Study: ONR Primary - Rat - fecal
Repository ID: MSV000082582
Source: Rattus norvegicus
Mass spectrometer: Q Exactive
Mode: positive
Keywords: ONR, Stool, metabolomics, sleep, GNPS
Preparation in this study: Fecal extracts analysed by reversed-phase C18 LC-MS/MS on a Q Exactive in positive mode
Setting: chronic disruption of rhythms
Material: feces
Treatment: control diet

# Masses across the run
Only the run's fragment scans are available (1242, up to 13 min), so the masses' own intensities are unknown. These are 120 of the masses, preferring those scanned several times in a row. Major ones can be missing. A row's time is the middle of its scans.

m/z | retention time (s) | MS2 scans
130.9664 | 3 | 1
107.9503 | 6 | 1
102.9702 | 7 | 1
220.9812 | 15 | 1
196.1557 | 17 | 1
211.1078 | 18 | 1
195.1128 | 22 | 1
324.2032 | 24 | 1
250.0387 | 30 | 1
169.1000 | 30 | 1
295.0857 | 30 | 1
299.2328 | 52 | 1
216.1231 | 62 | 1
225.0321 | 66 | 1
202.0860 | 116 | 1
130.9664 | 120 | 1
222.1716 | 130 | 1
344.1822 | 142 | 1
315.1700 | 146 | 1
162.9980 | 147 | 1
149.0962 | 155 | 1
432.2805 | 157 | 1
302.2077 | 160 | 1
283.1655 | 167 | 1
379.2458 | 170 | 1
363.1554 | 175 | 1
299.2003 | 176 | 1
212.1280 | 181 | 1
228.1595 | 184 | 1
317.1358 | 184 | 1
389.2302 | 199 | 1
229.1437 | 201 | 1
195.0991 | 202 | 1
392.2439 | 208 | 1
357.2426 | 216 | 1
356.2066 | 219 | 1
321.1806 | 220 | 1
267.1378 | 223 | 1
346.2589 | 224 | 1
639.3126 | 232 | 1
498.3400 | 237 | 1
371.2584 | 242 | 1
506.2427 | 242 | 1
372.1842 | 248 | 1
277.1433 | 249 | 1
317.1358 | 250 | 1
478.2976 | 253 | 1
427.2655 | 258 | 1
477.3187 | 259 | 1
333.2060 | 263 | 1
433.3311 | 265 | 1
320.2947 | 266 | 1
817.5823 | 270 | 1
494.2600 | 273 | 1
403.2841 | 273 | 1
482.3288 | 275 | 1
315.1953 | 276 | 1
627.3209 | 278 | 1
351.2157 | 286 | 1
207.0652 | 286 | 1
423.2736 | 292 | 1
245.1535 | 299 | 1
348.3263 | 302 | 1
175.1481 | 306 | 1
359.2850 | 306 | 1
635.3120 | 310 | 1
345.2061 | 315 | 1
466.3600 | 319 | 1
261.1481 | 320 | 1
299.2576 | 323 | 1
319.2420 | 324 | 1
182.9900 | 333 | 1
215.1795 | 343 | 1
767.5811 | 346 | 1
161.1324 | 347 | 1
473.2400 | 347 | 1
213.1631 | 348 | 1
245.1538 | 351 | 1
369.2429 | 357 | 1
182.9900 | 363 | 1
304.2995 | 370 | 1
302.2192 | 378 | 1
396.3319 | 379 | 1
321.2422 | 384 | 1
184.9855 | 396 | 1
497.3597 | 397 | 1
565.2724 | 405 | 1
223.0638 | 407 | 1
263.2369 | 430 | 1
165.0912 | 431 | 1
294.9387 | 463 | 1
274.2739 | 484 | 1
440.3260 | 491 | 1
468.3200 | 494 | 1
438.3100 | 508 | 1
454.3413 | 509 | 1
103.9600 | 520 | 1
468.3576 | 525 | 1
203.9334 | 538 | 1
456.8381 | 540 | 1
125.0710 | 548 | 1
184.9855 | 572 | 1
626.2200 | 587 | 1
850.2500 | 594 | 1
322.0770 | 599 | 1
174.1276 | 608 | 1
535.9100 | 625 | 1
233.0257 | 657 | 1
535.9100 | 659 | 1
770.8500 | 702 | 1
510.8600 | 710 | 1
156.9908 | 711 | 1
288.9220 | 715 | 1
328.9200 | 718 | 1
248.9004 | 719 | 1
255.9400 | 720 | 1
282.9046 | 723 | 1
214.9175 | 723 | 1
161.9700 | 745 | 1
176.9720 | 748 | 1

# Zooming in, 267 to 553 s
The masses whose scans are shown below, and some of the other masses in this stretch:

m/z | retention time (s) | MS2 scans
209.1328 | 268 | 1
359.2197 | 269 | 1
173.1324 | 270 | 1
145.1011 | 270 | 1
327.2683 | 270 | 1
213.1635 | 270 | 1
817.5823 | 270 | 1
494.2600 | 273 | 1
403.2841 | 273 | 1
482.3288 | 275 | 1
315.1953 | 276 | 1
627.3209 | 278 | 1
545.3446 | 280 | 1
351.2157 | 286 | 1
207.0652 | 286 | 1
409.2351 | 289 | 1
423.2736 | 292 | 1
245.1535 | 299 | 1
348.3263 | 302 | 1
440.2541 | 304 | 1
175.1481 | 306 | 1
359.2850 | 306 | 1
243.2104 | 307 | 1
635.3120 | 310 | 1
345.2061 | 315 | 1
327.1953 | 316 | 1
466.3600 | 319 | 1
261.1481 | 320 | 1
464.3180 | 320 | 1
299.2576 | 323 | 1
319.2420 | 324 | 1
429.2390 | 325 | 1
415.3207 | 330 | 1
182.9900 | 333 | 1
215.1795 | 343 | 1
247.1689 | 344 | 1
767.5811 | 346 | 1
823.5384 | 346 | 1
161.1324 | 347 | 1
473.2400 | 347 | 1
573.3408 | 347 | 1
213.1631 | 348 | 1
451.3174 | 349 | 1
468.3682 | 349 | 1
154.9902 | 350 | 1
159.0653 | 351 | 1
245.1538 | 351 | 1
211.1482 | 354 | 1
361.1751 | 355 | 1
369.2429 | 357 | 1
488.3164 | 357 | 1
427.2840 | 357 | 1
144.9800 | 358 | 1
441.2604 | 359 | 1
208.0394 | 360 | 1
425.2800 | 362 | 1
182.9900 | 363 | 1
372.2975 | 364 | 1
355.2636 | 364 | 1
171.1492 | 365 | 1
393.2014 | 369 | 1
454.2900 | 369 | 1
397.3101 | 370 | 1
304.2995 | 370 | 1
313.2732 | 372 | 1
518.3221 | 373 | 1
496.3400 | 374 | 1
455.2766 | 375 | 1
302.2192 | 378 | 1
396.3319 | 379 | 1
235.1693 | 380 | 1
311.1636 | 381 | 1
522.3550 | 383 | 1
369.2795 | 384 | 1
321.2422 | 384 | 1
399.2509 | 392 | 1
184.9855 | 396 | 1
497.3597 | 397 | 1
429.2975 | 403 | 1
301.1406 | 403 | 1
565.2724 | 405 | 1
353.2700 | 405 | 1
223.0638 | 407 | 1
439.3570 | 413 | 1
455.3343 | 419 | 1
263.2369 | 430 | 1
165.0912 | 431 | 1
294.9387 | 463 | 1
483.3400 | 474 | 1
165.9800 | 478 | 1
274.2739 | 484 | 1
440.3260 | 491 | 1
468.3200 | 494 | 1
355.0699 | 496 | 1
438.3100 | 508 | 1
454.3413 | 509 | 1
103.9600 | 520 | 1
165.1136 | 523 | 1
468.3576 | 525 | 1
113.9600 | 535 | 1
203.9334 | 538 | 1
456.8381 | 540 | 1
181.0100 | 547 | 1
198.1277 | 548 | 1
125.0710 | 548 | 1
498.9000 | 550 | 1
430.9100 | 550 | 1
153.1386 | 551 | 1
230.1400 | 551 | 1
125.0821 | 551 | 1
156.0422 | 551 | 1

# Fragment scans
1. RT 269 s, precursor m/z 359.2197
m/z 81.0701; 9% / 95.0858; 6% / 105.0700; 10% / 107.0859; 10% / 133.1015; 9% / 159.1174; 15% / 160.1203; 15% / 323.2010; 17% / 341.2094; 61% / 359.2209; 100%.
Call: Composition C20H32NaO4+; not identified further.
Structure candidates for C20H32O4 [M+Na]+, most likely first: Prostaglandin A1, CCCCCC(O)C=CC1C=CC(=O)C1CCCCCCC(=O)O (0.26) | PGB1, CCCCCC(O)C=CC1=C(CCCCCCC(=O)O)C(=O)CC1 (0.19) | 11-deoxy Prostaglandin E2, CCCCCC(O)C=CC1CCC(=O)C1CC=CCCCC(=O)O (0.11) | something else (0.44)
Peak formulas, by exact mass: 359.2209: C20H32NaO4+ (precursor) | 341.2094: C20H30NaO3+ (loss of H2O) | 159.1174: C12H15+ | 133.1015: C10H13+ | 107.0859: C8H11+ | 105.0700: C8H9+ | 95.0858: C7H11+ | 81.0701: C6H9+

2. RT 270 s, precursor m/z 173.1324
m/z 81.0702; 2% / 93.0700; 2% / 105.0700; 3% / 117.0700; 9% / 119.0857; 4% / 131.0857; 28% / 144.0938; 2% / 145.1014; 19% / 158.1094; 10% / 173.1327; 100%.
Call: Composition C13H17+; not identified further.
Peak formulas, by exact mass: 173.1327: C13H17+ (precursor) | 158.1094: C12H14+• | 145.1014: C11H13+ (loss of C2H4) | 131.0857: C10H11+ (loss of C3H6) | 119.0857: C9H11+ (loss of C4H6) | 117.0700: C9H9+ (loss of C4H8) | 105.0700: C8H9+ (loss of C5H8) | 93.0700: C7H9+ (loss of C6H8) | 81.0702: C6H9+ (loss of C7H8)

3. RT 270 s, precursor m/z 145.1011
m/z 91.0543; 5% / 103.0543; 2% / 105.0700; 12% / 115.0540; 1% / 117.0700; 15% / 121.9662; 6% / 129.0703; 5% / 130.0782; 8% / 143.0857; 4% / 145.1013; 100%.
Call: Composition C11H13+; not identified further.
Peak formulas, by exact mass: 145.1013: C11H13+ (precursor) | 130.0782: C10H10+• | 129.0703: C10H9+ (loss of CH4) | 117.0700: C9H9+ (loss of C2H4) | 115.0540: C9H7+ (loss of C2H6) | 105.0700: C8H9+ (loss of C3H4) | 103.0543: C8H7+ (loss of C3H6) | 91.0543: C7H7+ (loss of C4H6)

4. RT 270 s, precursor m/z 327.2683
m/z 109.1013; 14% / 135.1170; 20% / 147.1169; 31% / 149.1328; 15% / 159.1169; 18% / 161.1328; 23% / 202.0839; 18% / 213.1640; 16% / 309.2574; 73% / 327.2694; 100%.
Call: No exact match. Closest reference: Lithocholic acid, CC(CCC(=O)O)C1CCC2C3CCC4CC(O)CCC4(C)C3CCC12C ([M+H-2H2O]+ 341.2839), shifted by -14.0157 (-CH2). Ion formula C23H35O+. The scaffold is a hypothesis.
Peak formulas, by exact mass: 327.2694: C23H35O+ (precursor) | 309.2574: C23H33+ (loss of H2O) | 213.1640: C16H21+ | 161.1328: C12H17+ | 159.1169: C12H15+ | 149.1328: C11H17+ | 147.1169: C11H15+ | 135.1170: C10H15+ | 109.1013: C8H13+

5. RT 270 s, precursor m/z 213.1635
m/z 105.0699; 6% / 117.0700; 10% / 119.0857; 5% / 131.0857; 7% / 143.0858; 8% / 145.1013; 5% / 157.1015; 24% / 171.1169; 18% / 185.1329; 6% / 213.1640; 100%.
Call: Composition C16H21+; not identified further.
Peak formulas, by exact mass: 213.1640: C16H21+ (precursor) | 185.1329: C14H17+ (loss of C2H4) | 171.1169: C13H15+ (loss of C3H6) | 157.1015: C12H13+ (loss of C4H8) | 145.1013: C11H13+ (loss of C5H8) | 143.0858: C11H11+ (loss of C5H10) | 131.0857: C10H11+ (loss of C6H10) | 119.0857: C9H11+ (loss of C7H10) | 117.0700: C9H9+ (loss of C7H12) | 105.0699: C8H9+

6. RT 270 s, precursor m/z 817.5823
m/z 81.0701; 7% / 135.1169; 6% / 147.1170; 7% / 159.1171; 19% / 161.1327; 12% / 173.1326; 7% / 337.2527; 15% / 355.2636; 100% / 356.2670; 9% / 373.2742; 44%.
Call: Composition C48H81O10+; not identified further. Class: Steroids and steroid derivatives.
Peak formulas, by exact mass: 373.2742: C24H37O3+ | 355.2636: C24H35O2+ | 337.2527: C24H33O+ | 173.1326: C13H17+ | 161.1327: C12H17+ | 159.1171: C12H15+ | 147.1170: C11H15+ | 135.1169: C10H15+ | 81.0701: C6H9+

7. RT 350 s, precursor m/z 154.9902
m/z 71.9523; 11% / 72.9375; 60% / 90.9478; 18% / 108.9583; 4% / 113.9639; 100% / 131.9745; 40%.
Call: Reads as inorganic or metal-containing ion.

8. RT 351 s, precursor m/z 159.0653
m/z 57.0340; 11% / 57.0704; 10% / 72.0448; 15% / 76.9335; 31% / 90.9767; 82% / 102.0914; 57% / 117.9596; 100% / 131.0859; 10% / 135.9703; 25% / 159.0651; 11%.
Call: Reads as inorganic or metal-containing ion. This scan alone may not settle the call.

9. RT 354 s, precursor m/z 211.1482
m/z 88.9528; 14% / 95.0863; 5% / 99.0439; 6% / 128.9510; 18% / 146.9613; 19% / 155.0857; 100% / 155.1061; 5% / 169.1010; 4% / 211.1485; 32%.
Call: Composition C16H19+; not identified further. This scan alone may not settle the call.
Peak formulas, by exact mass: 211.1485: C16H19+ (precursor) | 169.1010: C13H13+ (loss of C3H6) | 155.0857: C12H11+ (loss of C4H8) | 95.0863: C7H11+

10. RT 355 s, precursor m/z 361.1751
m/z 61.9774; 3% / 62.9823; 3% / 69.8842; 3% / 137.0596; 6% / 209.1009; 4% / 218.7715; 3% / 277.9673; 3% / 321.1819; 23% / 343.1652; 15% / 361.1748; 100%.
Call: Mass differences fit H2O to 343.1652. Ranked ion formulas (unconfirmed): C19H25N2O5+ 0.76. If right, neutral C19H24N2O5, [M+H]+. If C19H25N2O5+: assigned product ions: 343.1652 C19H23N2O4+, 137.0596 C8H9O2+.

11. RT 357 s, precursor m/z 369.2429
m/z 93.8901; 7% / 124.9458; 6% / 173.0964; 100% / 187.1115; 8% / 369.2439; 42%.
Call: Tentative composition C24H33O3+.
Peak formulas, by exact mass: 369.2439: C24H33O3+ (precursor) | 187.1115: C13H15O+ | 173.0964: C12H13O+

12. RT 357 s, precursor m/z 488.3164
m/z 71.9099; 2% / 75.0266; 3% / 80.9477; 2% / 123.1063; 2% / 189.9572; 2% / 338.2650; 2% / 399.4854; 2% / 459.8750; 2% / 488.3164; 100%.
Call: Tentative composition C27H47NNaO3S+. This ion alone may not settle the call.

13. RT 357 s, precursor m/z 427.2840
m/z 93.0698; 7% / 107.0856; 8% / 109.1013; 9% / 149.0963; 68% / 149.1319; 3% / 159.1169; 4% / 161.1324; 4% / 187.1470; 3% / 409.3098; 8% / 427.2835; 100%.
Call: Tentative composition C27H39O4+.
Peak formulas, by exact mass: 427.2835: C27H39O4+ (precursor) | 161.1324: C12H17+ | 159.1169: C12H15+ | 149.1319: C11H17+ | 149.0963: C10H13O+ | 109.1013: C8H13+ | 107.0856: C8H11+ | 93.0698: C7H9+

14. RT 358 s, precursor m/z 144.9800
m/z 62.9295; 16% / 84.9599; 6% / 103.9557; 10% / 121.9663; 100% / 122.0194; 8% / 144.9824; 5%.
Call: Reads as inorganic or metal-containing ion. This scan alone may not settle the call.

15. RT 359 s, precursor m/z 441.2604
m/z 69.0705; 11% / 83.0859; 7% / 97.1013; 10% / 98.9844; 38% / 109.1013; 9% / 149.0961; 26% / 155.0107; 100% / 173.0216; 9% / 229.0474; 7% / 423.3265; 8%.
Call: Tentatively the lipid LPG O-14:1 (C20H41O8P, [M+H]+).
Peak formulas, by exact mass: 229.0474: C6H14O7P+ | 173.0216: C3H10O6P+ | 155.0107: C3H8O5P+ | 149.0961: C10H13O+ | 109.1013: C8H13+ | 98.9844: H4O4P+ | 97.1013: C7H13+ | 83.0859: C6H11+ | 69.0705: C5H9+

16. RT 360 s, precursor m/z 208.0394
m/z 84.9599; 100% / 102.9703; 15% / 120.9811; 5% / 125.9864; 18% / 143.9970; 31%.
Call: Likely calcium adduct ion: CaC7H10N3O2+.

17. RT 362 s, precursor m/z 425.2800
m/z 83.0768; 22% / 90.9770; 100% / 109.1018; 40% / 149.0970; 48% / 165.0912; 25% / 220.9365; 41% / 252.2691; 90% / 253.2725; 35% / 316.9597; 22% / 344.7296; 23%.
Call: Small ions: 149.0970 C10H13O+, 109.1018 C8H13+.

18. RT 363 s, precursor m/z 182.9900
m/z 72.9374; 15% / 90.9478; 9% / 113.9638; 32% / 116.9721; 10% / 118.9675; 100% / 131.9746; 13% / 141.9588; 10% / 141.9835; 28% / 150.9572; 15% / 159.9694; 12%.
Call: Reads as inorganic or metal-containing ion.

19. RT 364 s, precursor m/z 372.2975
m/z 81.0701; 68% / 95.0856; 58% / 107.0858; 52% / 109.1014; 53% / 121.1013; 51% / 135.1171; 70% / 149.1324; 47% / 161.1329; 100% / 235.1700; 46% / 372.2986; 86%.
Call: Tentative composition C25H39O2+. The selected precursor is its M+1 isotope peak.

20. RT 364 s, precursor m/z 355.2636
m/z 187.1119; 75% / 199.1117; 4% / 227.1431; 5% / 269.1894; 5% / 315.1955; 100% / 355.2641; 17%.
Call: Composition C24H35O2+; not identified further. This scan alone may not settle the call. Much of the strong signal is not assigned to this ion.

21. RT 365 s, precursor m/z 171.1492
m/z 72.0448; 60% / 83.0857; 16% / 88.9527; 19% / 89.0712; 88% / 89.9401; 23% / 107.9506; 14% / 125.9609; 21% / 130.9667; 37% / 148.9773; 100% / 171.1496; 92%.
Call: Tentative composition C9H19N2O+.

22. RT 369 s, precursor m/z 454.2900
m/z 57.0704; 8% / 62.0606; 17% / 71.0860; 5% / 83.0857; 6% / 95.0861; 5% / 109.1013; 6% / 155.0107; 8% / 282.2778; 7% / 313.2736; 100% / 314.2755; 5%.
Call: Lipid: LPE 16:0 (C21H44NO7P, [M+H]+).
Peak formulas, by exact mass: 313.2736: C19H37O3+ | 155.0107: C3H8O5P+ | 109.1013: C8H13+ | 95.0861: C7H11+ | 83.0857: C6H11+ | 71.0860: C5H11+ | 62.0606: C2H8NO+ | 57.0704: C4H9+

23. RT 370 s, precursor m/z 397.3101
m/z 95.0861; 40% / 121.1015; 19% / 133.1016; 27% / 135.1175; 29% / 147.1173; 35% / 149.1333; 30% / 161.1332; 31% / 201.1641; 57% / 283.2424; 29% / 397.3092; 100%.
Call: Composition C27H41O2+; not identified further. Class: Steroids and steroid derivatives.
Peak formulas, by exact mass: 397.3092: C27H41O2+ (precursor) | 283.2424: C21H31+ | 201.1641: C15H21+ | 161.1332: C12H17+ | 149.1333: C11H17+ | 147.1173: C11H15+ | 135.1175: C10H15+ | 133.1016: C10H13+ | 121.1015: C9H13+ | 95.0861: C7H11+

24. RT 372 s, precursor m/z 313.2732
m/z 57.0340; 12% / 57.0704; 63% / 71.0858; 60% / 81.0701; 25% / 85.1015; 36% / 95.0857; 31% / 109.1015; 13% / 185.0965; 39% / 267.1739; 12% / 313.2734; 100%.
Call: Composition C19H37O3+; not identified further. Class: Glycerolipids. Possibly formed in the source.
Peak formulas, by exact mass: 313.2734: C19H37O3+ (precursor) | 109.1015: C8H13+ | 95.0857: C7H11+ | 85.1015: C6H13+ | 81.0701: C6H9+ | 71.0858: C5H11+ | 57.0704: C4H9+ | 57.0340: C3H5O+

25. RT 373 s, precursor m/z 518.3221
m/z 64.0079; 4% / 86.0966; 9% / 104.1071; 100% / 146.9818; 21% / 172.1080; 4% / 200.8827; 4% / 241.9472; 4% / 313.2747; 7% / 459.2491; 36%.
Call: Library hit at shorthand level: LPC 16:0 | C24H50NO7P | [M+Na]+. The spectrum gives chain length, not branching or attachment site. Belongs to lysophosphatidylcholine.
Peak formulas, by exact mass: 459.2491: C21H41NaO7P+ (loss of C3H9N) | 313.2747: C19H37O3+ | 146.9818: C2H5NaO4P+ | 104.1071: C5H14NO+ | 86.0966: C5H12N+

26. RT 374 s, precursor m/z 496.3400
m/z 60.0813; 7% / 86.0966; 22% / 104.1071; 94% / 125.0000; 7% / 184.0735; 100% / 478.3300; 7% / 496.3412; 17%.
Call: Appears at about the same time as scan 25, and the two masses fit one molecule, C24H50NO7P, as [M+Na]+ there and [M+H]+ here. lysophosphatidylcholine; LPC 16:0; C24H50NO7P; [M+H]+. Branching and the place of the chain on the backbone are not determined.
Peak formulas, by exact mass: 496.3412: C24H51NO7P+ (precursor) | 478.3300: C24H49NO6P+ (loss of H2O) | 184.0735: C5H15NO4P+ | 125.0000: C2H6O4P+ | 104.1071: C5H14NO+ | 86.0966: C5H12N+ | 60.0813: C3H10N+

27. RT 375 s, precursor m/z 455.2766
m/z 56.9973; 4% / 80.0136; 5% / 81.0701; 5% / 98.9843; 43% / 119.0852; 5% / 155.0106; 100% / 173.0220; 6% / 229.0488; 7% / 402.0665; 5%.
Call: Ion C21H44O8P+, likely [M+H]+ of C21H43O8P; structure open. Class: Glycerophospholipids.
Peak formulas, by exact mass: 173.0220: C3H10O6P+ | 155.0106: C3H8O5P+ | 119.0852: C9H11+ | 98.9843: H4O4P+ | 81.0701: C6H9+ | 56.9973: C2HO2+

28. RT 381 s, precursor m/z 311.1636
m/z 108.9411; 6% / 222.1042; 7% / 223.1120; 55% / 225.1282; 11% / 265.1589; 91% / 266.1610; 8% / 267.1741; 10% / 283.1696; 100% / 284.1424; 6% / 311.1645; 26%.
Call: Composition C20H23O3+; not identified further.
Peak formulas, by exact mass: 311.1645: C20H23O3+ (precursor) | 283.1696: C19H23O2+ (loss of CO) | 267.1741: C19H23O+ (loss of CO2) | 265.1589: C19H21O+ (loss of CH2O2) | 225.1282: C16H17O+ (loss of C4H6O2) | 223.1120: C16H15O+ (loss of C4H8O2)

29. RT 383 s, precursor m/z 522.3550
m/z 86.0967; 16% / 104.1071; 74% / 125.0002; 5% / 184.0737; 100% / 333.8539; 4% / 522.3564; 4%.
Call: Fragments are those of a lysophosphatidylcholine. Mass fits LPC 18:1, C26H52NO7P, as [M+H]+.
Peak formulas, by exact mass: 522.3564: C26H53NO7P+ (precursor) | 184.0737: C5H15NO4P+ | 125.0002: C2H6O4P+ | 104.1071: C5H14NO+ | 86.0967: C5H12N+

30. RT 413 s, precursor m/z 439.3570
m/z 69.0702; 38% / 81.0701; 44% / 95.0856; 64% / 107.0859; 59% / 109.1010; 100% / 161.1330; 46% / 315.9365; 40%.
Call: Composition C30H47O2+; not identified further.
Peak formulas, by exact mass: 161.1330: C12H17+ | 109.1010: C8H13+ | 107.0859: C8H11+ | 95.0856: C7H11+ | 81.0701: C6H9+ | 69.0702: C5H9+

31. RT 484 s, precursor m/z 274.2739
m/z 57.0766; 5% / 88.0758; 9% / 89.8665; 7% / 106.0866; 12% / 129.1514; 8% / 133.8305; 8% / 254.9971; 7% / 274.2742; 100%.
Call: Composition C16H36NO2+; not identified further.
Peak formulas, by exact mass: 274.2742: C16H36NO2+ (precursor) | 106.0866: C4H12NO2+ | 88.0758: C4H10NO+

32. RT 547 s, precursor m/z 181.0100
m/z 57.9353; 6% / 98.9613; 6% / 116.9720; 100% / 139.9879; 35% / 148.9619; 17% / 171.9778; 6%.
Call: Reads as inorganic or metal-containing ion.

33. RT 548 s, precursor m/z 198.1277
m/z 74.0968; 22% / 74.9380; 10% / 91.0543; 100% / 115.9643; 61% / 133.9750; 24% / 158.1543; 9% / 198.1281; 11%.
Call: Composition C14H16N+; not identified further.

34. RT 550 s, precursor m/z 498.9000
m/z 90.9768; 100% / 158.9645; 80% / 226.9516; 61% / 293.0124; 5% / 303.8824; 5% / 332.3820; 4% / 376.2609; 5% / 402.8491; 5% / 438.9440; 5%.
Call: Reads as salt cluster ion.

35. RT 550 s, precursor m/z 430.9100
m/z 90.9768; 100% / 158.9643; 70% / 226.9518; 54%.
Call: Reads as salt cluster ion.

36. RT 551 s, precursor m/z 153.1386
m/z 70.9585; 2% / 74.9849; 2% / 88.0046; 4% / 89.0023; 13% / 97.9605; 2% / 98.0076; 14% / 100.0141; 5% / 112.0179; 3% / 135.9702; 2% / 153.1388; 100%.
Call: Composition C9H17N2+; not identified further. This ion alone may not settle the call.

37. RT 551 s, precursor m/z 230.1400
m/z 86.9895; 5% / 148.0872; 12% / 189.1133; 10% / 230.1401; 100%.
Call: Tentative composition C12H16N5+.
Peak formulas, by exact mass: 230.1401: C12H16N5+ (precursor) | 189.1133: C10H13N4+ (loss of C2H3N) | 148.0872: C8H10N3+ (loss of C4H6N2)

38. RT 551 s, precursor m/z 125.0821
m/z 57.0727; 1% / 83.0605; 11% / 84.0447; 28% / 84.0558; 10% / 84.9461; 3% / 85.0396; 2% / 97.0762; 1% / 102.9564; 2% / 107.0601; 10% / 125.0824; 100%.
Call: Tentative composition C5H9N4+.

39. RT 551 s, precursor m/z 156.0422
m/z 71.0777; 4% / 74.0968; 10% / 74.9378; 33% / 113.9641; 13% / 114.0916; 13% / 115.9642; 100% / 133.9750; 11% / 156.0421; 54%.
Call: Reads as inorganic or metal-containing ion.

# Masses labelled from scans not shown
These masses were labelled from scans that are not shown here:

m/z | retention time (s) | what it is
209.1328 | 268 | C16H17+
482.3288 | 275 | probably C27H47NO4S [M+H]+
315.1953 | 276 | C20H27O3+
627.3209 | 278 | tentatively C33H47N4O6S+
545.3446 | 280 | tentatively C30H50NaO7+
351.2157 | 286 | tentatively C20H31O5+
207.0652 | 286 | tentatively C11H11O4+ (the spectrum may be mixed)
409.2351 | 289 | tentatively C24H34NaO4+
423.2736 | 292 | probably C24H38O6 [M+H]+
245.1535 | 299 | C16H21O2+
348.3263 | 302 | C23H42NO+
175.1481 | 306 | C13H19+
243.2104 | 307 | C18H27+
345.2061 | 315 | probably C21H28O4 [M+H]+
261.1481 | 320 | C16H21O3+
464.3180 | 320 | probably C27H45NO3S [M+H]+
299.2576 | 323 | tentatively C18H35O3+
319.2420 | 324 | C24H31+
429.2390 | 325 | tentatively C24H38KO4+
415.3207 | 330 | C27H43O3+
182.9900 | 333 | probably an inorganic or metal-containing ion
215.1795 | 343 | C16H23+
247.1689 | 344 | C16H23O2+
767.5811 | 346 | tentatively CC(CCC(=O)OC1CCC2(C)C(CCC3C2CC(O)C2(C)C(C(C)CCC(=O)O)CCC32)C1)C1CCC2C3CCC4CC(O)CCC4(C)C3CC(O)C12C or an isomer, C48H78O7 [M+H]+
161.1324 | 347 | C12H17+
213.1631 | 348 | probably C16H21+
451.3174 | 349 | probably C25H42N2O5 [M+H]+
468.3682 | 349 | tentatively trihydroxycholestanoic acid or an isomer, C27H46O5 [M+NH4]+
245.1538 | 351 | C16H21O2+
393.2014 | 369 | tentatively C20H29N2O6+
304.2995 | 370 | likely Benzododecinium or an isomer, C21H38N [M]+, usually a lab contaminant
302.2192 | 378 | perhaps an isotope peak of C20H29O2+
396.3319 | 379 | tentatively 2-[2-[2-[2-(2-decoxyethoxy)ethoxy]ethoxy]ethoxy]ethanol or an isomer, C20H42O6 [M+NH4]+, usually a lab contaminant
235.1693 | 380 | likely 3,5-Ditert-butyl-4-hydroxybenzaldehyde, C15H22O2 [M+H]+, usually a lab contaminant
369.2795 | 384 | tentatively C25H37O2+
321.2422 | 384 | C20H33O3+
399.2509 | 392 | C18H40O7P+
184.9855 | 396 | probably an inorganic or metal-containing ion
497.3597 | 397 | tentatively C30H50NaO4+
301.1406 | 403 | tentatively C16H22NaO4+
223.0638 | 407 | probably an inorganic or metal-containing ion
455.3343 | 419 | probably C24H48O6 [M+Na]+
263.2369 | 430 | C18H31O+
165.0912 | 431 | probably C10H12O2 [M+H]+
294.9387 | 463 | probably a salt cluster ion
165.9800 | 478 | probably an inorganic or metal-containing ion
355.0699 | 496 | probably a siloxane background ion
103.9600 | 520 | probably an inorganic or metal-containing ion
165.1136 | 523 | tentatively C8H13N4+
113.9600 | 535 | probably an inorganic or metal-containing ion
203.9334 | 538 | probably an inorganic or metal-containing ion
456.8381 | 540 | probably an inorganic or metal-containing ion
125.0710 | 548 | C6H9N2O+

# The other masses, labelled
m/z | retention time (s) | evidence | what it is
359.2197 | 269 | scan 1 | C20H32NaO4+
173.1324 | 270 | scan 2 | C13H17+
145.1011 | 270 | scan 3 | C11H13+
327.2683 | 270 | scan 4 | C23H35O+
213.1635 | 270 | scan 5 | C16H21+
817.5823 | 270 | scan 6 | C48H81O10+
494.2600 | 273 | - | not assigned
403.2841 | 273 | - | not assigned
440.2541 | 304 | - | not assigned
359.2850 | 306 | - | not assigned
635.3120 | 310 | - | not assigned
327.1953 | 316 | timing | probably [M+H-H2O]+ of the molecule that gives 345.2061 (C21H28O4)
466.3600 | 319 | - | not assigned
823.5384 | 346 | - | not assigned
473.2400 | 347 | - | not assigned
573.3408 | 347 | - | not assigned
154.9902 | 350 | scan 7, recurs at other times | probably an inorganic or metal-containing ion (perhaps background, or a peak's tail)
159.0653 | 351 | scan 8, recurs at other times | probably an inorganic or metal-containing ion (perhaps background, or a peak's tail)
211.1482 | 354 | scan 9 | probably C16H19+
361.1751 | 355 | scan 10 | not assigned
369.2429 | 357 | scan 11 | tentatively C24H33O3+
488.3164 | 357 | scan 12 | tentatively C27H47NNaO3S+
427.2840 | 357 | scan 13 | tentatively C27H39O4+
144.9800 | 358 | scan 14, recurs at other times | probably an inorganic or metal-containing ion (perhaps background, or a peak's tail)
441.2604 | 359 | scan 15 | tentatively LPG O-14:1, C20H41O8P [M+H]+
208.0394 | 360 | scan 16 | probably a calcium adduct ion
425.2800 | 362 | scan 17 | not assigned
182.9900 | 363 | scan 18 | probably an inorganic or metal-containing ion
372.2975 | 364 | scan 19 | perhaps an isotope peak of C25H39O2+
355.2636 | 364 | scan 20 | probably C24H35O2+ (the spectrum may be mixed)
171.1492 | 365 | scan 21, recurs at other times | tentatively C9H19N2O+ (perhaps background, or a peak's tail)
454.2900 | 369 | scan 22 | LPE 16:0, C21H44NO7P [M+H]+
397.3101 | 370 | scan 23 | C27H41O2+
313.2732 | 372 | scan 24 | C19H37O3+
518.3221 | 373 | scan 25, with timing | probably [M+Na]+ of the molecule that gives 496.3400 (LPC 16:0)
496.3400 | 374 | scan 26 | LPC 16:0, C24H50NO7P [M+H]+
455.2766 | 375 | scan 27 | probably C21H43O8P [M+H]+
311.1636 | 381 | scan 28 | C20H23O3+
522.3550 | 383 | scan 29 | LPC 18:1, C26H52NO7P [M+H]+
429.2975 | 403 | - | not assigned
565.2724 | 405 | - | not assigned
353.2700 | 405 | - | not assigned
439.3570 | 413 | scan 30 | C30H47O2+
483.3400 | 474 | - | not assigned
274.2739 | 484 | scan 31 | C16H36NO2+
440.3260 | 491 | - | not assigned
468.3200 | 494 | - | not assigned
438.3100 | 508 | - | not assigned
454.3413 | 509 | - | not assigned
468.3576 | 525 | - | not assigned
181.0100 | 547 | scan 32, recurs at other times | probably an inorganic or metal-containing ion (perhaps background, or a peak's tail)
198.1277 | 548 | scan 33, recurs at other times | probably C14H16N+ (perhaps background, or a peak's tail)
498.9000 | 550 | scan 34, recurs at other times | probably a salt cluster ion (perhaps background, or a peak's tail)
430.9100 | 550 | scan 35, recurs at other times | probably a salt cluster ion (perhaps background, or a peak's tail)
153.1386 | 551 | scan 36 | probably C9H17N2+
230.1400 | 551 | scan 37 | tentatively C12H16N5+
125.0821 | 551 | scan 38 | tentatively C5H9N4+
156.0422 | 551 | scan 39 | probably an inorganic or metal-containing ion

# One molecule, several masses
- At 315 s, 2 masses probably come from one molecule, C21H28O4: 345.2061 [M+H]+ and 327.1953 [M+H-H2O]+.
- At 374 s, 2 masses probably come from one molecule, LPC 16:0 (C24H50NO7P): 496.3400 [M+H]+ and 518.3221 [M+Na]+.